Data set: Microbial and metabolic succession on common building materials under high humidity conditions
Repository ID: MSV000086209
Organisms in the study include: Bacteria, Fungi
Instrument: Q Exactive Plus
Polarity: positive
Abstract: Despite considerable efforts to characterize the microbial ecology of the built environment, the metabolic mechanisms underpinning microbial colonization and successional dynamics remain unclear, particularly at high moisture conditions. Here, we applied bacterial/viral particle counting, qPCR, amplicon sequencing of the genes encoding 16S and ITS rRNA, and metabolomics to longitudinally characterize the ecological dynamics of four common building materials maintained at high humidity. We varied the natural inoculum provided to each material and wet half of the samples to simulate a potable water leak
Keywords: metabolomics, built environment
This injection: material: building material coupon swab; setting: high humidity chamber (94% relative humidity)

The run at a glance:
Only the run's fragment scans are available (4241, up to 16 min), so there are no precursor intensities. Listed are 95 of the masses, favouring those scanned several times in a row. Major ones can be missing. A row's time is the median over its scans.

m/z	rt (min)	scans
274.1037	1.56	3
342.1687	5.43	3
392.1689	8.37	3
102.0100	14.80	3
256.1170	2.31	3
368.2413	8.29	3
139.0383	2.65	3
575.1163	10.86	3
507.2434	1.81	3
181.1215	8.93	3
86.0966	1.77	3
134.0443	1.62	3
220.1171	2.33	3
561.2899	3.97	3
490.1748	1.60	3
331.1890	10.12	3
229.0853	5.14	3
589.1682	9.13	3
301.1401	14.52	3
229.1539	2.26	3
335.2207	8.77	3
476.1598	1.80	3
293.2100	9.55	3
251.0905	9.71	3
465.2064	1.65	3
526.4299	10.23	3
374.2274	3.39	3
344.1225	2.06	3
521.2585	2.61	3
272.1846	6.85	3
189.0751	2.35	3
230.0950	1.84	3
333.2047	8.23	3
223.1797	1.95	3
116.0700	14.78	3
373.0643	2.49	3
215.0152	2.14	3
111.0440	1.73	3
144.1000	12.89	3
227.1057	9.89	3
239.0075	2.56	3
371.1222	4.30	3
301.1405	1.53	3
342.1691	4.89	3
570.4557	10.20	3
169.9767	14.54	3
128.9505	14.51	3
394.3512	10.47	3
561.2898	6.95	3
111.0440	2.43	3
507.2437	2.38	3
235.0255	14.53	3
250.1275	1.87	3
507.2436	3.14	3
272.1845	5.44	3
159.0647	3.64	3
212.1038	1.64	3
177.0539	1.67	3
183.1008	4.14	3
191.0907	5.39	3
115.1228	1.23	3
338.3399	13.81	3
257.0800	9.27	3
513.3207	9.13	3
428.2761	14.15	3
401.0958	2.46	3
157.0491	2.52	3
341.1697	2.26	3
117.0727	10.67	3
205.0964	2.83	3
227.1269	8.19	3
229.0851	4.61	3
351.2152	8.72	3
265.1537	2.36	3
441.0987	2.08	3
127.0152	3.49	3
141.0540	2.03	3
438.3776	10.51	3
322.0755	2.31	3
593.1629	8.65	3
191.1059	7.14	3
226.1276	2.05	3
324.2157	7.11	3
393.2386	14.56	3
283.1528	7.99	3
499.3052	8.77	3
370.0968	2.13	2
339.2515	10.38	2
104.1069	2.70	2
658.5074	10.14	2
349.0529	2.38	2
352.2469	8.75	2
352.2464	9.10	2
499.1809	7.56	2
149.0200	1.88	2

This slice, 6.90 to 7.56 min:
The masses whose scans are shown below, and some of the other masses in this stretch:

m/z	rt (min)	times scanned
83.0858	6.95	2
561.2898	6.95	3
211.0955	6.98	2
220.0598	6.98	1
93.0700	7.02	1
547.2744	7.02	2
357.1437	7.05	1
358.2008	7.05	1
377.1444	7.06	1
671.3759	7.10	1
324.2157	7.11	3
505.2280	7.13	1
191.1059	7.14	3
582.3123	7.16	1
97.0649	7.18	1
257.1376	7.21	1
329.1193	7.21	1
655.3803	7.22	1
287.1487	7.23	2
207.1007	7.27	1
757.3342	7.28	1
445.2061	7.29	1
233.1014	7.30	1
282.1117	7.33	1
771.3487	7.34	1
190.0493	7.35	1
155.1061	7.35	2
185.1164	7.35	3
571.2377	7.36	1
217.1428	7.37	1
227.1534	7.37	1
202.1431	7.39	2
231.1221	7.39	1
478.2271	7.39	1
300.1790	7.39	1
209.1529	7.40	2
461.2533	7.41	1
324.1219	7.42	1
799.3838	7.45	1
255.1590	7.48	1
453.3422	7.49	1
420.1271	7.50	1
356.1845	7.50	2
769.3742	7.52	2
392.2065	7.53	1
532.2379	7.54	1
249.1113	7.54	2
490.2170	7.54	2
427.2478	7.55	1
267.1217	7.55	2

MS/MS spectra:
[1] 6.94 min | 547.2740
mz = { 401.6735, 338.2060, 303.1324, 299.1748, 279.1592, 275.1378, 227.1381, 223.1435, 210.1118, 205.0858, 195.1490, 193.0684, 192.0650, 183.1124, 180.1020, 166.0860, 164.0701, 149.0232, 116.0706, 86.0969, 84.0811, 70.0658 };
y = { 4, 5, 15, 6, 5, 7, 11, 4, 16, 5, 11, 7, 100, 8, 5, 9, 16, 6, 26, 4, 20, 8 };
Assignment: By mass alone: 116.0706 C5H10NO2+, 84.0811 C5H10N+, 70.0658 C4H8N+. Often a marker: 84.0811 (lysine or pipecolate immonium); isomers are possible. Formula candidates: C27H39N4O8+, score 0.08. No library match.

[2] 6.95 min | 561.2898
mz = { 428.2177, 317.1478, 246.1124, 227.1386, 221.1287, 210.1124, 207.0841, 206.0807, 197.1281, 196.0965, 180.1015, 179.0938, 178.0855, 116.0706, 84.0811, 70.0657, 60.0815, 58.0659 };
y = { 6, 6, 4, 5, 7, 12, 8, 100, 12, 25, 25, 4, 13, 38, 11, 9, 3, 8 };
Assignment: By mass alone: 116.0706 C5H10NO2+, 84.0811 C5H10N+, 70.0657 C4H8N+. No confident formula. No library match.

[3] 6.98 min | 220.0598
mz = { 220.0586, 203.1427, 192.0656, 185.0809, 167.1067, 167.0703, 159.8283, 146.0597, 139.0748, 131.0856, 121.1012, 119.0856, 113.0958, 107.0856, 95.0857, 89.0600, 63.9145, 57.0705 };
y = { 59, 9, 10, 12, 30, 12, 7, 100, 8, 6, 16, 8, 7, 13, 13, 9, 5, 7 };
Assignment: Mass differences fit CO to 192.0656, C2H2O3 to 146.0597. Formula candidates: C11H10NO4+, score 0.51. The first would be C11H9NO4 as [M+H]+. Assuming C11H10NO4+: assigned product ions: 192.0656 C10H10NO3+, 146.0597 C9H8NO+. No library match.

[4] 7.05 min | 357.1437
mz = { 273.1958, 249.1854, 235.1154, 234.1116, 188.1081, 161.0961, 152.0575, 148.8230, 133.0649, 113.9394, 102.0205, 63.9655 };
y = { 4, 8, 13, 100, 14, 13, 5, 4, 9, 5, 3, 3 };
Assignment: Tentative composition C19H21N2O5+.
Assigned peaks:
234.1116 C13H16NO3+
161.0961 C11H13O+
133.0649 C9H9O+

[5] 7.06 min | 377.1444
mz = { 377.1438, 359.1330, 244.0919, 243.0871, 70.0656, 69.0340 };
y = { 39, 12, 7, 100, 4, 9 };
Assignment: C17H20N4O6, [M+H]+: Riboflavin or an isomer (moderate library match). Cc1cc2nc3c(=O)[nH]c(=O)nc-3n(CC(O)C(O)C(O)CO)c2cc1C. Compound class: Pteridines and derivatives.
Assigned peaks:
377.1438 C17H21N4O6+ (precursor)
359.1330 C17H19N4O5+ (loss of H2O)
69.0340 C4H5O+

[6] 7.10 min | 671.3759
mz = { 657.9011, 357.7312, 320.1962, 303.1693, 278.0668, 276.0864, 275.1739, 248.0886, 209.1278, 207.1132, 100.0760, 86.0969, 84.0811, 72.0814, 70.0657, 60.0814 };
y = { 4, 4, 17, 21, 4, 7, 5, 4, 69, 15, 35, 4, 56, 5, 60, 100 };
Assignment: By mass alone: 100.0760 C5H10NO+, 84.0811 C5H10N+, 70.0657 C4H8N+, 60.0814 C3H10N+. Often a marker: 84.0811 (lysine or pipecolate immonium), 70.0657 (proline immonium); isomers are possible. No confident formula. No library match.

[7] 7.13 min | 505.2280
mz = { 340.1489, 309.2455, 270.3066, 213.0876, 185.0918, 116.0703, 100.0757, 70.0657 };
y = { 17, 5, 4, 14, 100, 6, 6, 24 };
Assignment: By mass alone: 116.0703 C5H10NO2+, 100.0757 C5H10NO+, 70.0657 C4H8N+. Often a marker: 70.0657 (proline immonium); isomers are possible. Formula candidates: C24H33N4O8+, score 0.08. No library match.

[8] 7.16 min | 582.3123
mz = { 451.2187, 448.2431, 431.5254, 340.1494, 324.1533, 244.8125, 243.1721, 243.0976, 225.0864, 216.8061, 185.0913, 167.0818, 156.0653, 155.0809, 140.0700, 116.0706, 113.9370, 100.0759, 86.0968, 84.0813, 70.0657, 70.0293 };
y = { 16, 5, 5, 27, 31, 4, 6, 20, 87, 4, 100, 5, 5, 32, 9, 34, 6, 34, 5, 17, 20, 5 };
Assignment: Ion C27H44N5O9+, likely [M+H]+ of C27H43N5O9; structure open.
Possible structures for C27H43N5O9 [M+H]+ (probability):
CCC(C)C(NC(=O)C1CCCCN1C(=O)C1CCCN1C(=O)CC(NC(=O)C1CC(O)CCN1)C(=O)O)C(=O)O (in silico) 0.11
none of these 0.89
Assigned peaks:
451.2187 C21H31N4O7+
448.2431 C23H34N3O6+
340.1494 C15H22N3O6+
243.0976 C10H15N2O5+
225.0864 C10H13N2O4+
185.0913 C8H13N2O3+
167.0818 C8H11N2O2+
156.0653 C7H10NO3+
155.0809 C7H11N2O2+
140.0700 C7H10NO2+
116.0706 C5H10NO2+
100.0759 C5H10NO+
86.0968 C5H12N+
84.0813 C5H10N+
70.0657 C4H8N+
70.0293 C3H4NO+

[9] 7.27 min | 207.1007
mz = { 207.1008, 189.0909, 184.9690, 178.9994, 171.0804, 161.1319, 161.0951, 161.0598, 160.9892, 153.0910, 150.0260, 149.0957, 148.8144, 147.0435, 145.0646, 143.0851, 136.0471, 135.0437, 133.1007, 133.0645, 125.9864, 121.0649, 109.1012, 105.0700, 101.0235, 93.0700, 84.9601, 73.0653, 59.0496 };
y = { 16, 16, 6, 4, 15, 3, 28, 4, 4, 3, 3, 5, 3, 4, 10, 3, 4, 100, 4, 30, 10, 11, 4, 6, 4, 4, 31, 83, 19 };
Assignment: Composition C12H15O3+; not identified further.
Assigned peaks:
207.1008 C12H15O3+ (precursor)
189.0909 C12H13O2+ (loss of H2O)
171.0804 C12H11O+ (loss of 2 H2O)
161.0951 C11H13O+ (loss of CH2O2)
149.0957 C10H13O+ (loss of C2H2O2)
147.0435 C9H7O2+ (loss of C3H8O)
145.0646 C10H9O+ (loss of C2H6O2)
135.0437 C8H7O2+ (loss of C4H8O)
133.0645 C9H9O+ (loss of C3H6O2)
121.0649 C8H9O+ (loss of C4H6O2)
109.1012 C8H13+ (loss of C4H2O3)
105.0700 C8H9+
73.0653 C4H9O+
59.0496 C3H7O+

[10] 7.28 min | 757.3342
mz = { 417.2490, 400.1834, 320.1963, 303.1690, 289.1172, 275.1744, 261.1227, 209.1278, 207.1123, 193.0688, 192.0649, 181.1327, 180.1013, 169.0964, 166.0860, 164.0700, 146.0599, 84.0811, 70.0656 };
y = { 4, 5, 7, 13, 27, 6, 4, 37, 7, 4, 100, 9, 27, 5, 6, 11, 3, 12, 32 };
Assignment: By mass alone: 84.0811 C5H10N+, 70.0656 C4H8N+. Often a marker: 70.0656 (proline immonium); isomers are possible. No confident formula. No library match.

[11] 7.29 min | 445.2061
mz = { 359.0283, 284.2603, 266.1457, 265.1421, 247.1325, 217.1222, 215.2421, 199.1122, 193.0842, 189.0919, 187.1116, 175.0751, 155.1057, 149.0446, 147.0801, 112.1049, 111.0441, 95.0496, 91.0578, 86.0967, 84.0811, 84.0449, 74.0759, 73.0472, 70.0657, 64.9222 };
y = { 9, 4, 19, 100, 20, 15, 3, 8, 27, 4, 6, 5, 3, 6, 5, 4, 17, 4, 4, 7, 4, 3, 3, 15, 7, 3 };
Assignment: [M+H]+ of C21H32O10; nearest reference CC(C=CC1(O)C2(C)COC1(C)CC(OC1OC(CO)C(O)C(O)C1O)C2)=CC(=O)O, or a close isomer. Compound class: Lipids and lipid-like molecules / Prenol lipids.
Assigned peaks:
265.1421 C15H21O4+
247.1325 C15H19O3+
217.1222 C14H17O2+
199.1122 C14H15O+
187.1116 C13H15O+
155.1057 C9H15O2+
111.0441 C6H7O2+

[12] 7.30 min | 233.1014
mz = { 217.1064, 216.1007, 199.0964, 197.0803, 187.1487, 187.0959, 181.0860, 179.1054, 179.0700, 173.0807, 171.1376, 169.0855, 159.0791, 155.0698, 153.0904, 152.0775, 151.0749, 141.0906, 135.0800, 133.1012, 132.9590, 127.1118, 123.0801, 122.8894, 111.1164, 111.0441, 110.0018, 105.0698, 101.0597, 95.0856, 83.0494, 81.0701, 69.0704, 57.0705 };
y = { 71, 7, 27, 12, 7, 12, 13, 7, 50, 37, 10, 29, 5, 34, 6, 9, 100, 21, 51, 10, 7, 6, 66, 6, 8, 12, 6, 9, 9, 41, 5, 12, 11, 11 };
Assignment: Ion C10H17O6+, likely [M+H]+ of C10H16O6; structure open.
Assigned peaks:
197.0803 C10H13O4+ (loss of 2 H2O)
187.0959 C9H15O4+ (loss of CH2O2)
179.0700 C10H11O3+ (loss of 3 H2O)
173.0807 C8H13O4+ (loss of C2H4O2)
169.0855 C9H13O3+ (loss of CH2O2 + H2O)
155.0698 C8H11O3+ (loss of C2H6O3)
153.0904 C9H13O2+ (loss of CH4O4)
151.0749 C9H11O2+
141.0906 C8H13O2+ (loss of C2H4O4)
135.0800 C9H11O+
127.1118 C8H15O+
123.0801 C8H11O+
111.1164 C8H15+
111.0441 C6H7O2+
105.0698 C8H9+
101.0597 C5H9O2+
95.0856 C7H11+
83.0494 C5H7O+
81.0701 C6H9+
69.0704 C5H9+
57.0705 C4H9+

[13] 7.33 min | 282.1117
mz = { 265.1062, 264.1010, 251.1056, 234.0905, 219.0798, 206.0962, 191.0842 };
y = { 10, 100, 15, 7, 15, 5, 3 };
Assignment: Ion C17H16NO3+, likely [M+H]+ of C17H15NO3; structure open.
Possible structures for C17H15NO3 [M+H]+ (probability):
Noroliveroline, OC1c2ccccc2-c2c3c(cc4c2C1NCC4)OCO3 0.22
ON1CCc2cc3c(c4c2C1Cc1ccccc1-4)OCO3 (in silico) 0.07
CC1(O)c2ccccc2C2NC(=O)OC2c2ccccc21 0.06
OC(c1ccccc1)C1NC=Cc2cc3c(cc21)OCO3 (in silico) 0.03
none of these 0.62
Assigned peaks:
264.1010 C17H14NO2+ (loss of H2O)
234.0905 C16H12NO+ (loss of CH4O2)
219.0798 C16H11O+ (loss of CH5NO2)
206.0962 C15H12N+ (loss of C2H4O3)

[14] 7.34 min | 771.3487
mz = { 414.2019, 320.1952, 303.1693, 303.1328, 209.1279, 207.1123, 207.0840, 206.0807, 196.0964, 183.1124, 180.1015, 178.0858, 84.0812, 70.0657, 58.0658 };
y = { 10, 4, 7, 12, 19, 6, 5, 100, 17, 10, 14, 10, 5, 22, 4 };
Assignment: By mass alone: 84.0812 C5H10N+, 70.0657 C4H8N+. Often a marker: 70.0657 (proline immonium); isomers are possible. No confident formula. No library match.

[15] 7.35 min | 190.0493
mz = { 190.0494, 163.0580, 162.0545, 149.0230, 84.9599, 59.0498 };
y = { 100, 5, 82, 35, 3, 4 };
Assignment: Composition C10H8NO3+; not identified further.
Assigned peaks:
190.0494 C10H8NO3+ (precursor)
162.0545 C9H8NO2+ (loss of CO)
149.0230 C8H5O3+ (loss of C2H3N)

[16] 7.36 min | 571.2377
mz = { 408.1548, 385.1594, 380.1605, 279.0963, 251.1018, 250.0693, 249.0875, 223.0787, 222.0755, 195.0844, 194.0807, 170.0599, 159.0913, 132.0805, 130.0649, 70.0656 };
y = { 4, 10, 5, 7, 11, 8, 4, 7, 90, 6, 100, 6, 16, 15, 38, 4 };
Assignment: Ion C28H35N4O9+, likely [M+H]+ of C28H34N4O9; structure open. Likely class: Carboxylic acids and derivatives.
Possible structures for C28H34N4O9 [M+H]+ (probability):
TMC-2A, COc1c(O)cc2c(c1O)CN(C(=O)C(N)Cc1c[nH]c3ccccc13)C(C(=O)NC(CC(CO)CO)C(=O)O)C2 0.50
COc1cc2c(c(O)c1O)CC(C(=O)NC(CC(CO)CO)C(=O)O)N(C(=O)C(N)Cc1c[nH]c3ccccc13)C2 (in silico) 0.04
none of these 0.46
Assigned peaks:
385.1594 C17H25N2O8+
380.1605 C21H22N3O4+
279.0963 C13H15N2O5+
251.1018 C12H15N2O4+
249.0875 C12H13N2O4+
222.0755 C11H12NO4+
194.0807 C10H12NO3+
170.0599 C11H8NO+
159.0913 C10H11N2+
132.0805 C9H10N+
130.0649 C9H8N+

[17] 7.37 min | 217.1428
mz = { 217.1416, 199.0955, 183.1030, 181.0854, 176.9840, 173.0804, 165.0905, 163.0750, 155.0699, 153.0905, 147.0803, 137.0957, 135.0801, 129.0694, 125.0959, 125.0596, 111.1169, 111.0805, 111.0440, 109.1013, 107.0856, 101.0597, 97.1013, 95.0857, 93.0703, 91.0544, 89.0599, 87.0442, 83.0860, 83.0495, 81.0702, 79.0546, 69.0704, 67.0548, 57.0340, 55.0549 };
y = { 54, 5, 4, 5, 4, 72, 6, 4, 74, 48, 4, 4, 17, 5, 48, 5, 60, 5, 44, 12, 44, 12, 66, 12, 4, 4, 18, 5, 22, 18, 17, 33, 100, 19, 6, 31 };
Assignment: Formula candidates: C11H21O4+, score 0.85. The first would be C11H20O4 as [M+H]+. Assuming C11H21O4+: fragments: 173.0804 C8H13O4+, 165.0905 C10H13O2+, 155.0699 C8H11O3+, 153.0905 C9H13O2+, 135.0801 C9H11O+, 129.0694 C10H9+, 125.0959 C8H13O+, 111.1169 C8H15+, 111.0805 C7H11O+, 111.0440 C6H7O2+, 109.1013 C8H13+, 107.0856 C8H11+, 101.0597 C5H9O2+, 97.1013 C7H13+, 95.0857 C7H11+, 93.0703 C7H9+, 89.0599 C4H9O2+, 87.0442 C4H7O2+, 83.0860 C6H11+, 83.0495 C5H7O+, 81.0702 C6H9+, 79.0546 C6H7+, 69.0704 C5H9+, 67.0548 C5H7+, 57.0340 C3H5O+, 55.0549 C4H7+. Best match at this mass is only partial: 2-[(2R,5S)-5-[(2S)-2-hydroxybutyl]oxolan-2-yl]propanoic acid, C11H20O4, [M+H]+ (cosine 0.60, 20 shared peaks). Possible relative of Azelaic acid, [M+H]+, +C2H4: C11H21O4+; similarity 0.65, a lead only.

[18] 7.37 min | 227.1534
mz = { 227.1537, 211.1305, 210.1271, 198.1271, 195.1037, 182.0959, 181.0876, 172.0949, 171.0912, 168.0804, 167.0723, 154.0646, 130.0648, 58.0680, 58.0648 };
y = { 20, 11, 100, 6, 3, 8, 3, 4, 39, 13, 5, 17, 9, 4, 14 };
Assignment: Ion C15H19N2+, likely [M+H]+ of C15H18N2; structure open.
Possible structures for C15H18N2 [M+H]+ (probability):
CC(C)=CC1NCCc2c[nH]c3cccc1c23 0.16
none of these 0.84
Assigned peaks:
227.1537 C15H19N2+ (precursor)
210.1271 C15H16N+ (loss of NH3)
198.1271 C14H16N+ (loss of CH3N)
182.0959 C13H12N+ (loss of C2H7N)
171.0912 C11H11N2+ (loss of C4H8)
168.0804 C12H10N+ (loss of C3H9N)
154.0646 C11H8N+ (loss of C4H11N)
130.0648 C9H8N+ (loss of C6H11N)
58.0648 C3H8N+

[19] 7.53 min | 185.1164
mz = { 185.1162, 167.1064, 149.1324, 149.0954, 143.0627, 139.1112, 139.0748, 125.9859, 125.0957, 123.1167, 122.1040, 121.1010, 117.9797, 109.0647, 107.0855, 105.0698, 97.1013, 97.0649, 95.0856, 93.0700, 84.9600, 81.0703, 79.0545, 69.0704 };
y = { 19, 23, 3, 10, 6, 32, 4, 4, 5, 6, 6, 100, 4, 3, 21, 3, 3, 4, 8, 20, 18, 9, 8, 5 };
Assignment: Composition C10H17O3+; not identified further.
Assigned peaks:
185.1162 C10H17O3+ (precursor)
167.1064 C10H15O2+ (loss of H2O)
149.0954 C10H13O+ (loss of 2 H2O)
139.1112 C9H15O+ (loss of CH2O2)
125.0957 C8H13O+ (loss of C2H4O2)
123.1167 C9H15+ (loss of CH2O3)
121.1010 C9H13+ (loss of CH2O2 + H2O)
107.0855 C8H11+ (loss of C2H6O3)
95.0856 C7H11+ (loss of C3H6O3)
93.0700 C7H9+ (loss of C3H8O3)
81.0703 C6H9+
79.0545 C6H7+
69.0704 C5H9+

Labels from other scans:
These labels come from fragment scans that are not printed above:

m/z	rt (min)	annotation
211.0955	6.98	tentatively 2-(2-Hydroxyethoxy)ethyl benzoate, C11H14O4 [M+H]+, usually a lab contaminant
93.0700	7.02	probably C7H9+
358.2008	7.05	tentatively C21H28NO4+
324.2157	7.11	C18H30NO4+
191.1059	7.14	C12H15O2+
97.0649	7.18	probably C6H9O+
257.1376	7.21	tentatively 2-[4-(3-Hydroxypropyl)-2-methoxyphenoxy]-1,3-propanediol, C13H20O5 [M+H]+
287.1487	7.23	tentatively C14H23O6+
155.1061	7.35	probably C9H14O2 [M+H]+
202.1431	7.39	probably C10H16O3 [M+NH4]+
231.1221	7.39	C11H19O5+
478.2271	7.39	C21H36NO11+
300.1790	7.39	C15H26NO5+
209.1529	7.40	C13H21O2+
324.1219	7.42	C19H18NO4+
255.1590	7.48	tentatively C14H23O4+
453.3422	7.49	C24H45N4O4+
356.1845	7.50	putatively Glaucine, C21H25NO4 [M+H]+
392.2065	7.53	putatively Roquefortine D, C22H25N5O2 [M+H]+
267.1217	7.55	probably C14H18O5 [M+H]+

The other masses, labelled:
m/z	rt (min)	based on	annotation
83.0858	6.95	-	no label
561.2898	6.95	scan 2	no label
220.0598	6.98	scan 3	no label
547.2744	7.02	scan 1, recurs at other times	no label (perhaps background, or a peak's tail)
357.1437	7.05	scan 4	tentatively C19H21N2O5+
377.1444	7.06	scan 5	tentatively Riboflavin or an isomer, C17H20N4O6 [M+H]+
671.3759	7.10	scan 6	no label
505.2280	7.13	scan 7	no label
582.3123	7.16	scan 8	probably C27H43N5O9 [M+H]+
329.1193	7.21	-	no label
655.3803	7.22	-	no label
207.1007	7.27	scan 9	C12H15O3+
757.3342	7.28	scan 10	no label
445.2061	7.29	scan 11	tentatively CC(C=CC1(O)C2(C)COC1(C)CC(OC1OC(CO)C(O)C(O)C1O)C2)=CC(=O)O or an isomer, C21H32O10 [M+H]+
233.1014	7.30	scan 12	probably C10H16O6 [M+H]+
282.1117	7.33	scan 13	probably C17H15NO3 [M+H]+
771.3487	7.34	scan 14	no label
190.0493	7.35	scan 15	C10H8NO3+
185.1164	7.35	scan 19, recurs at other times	C10H17O3+ (perhaps background, or a peak's tail)
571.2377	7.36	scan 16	probably C28H34N4O9 [M+H]+
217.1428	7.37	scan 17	no label
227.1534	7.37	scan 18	probably C15H18N2 [M+H]+
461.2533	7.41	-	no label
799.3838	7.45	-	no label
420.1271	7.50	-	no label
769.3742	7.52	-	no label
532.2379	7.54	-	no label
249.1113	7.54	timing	probably [M+H-H2O]+ of the molecule that gives 267.1217 (C14H18O5)
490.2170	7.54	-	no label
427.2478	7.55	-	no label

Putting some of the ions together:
- At 7.55 min, 2 masses probably come from one molecule, C14H18O5: 267.1217 [M+H]+ and 249.1113 [M+H-H2O]+.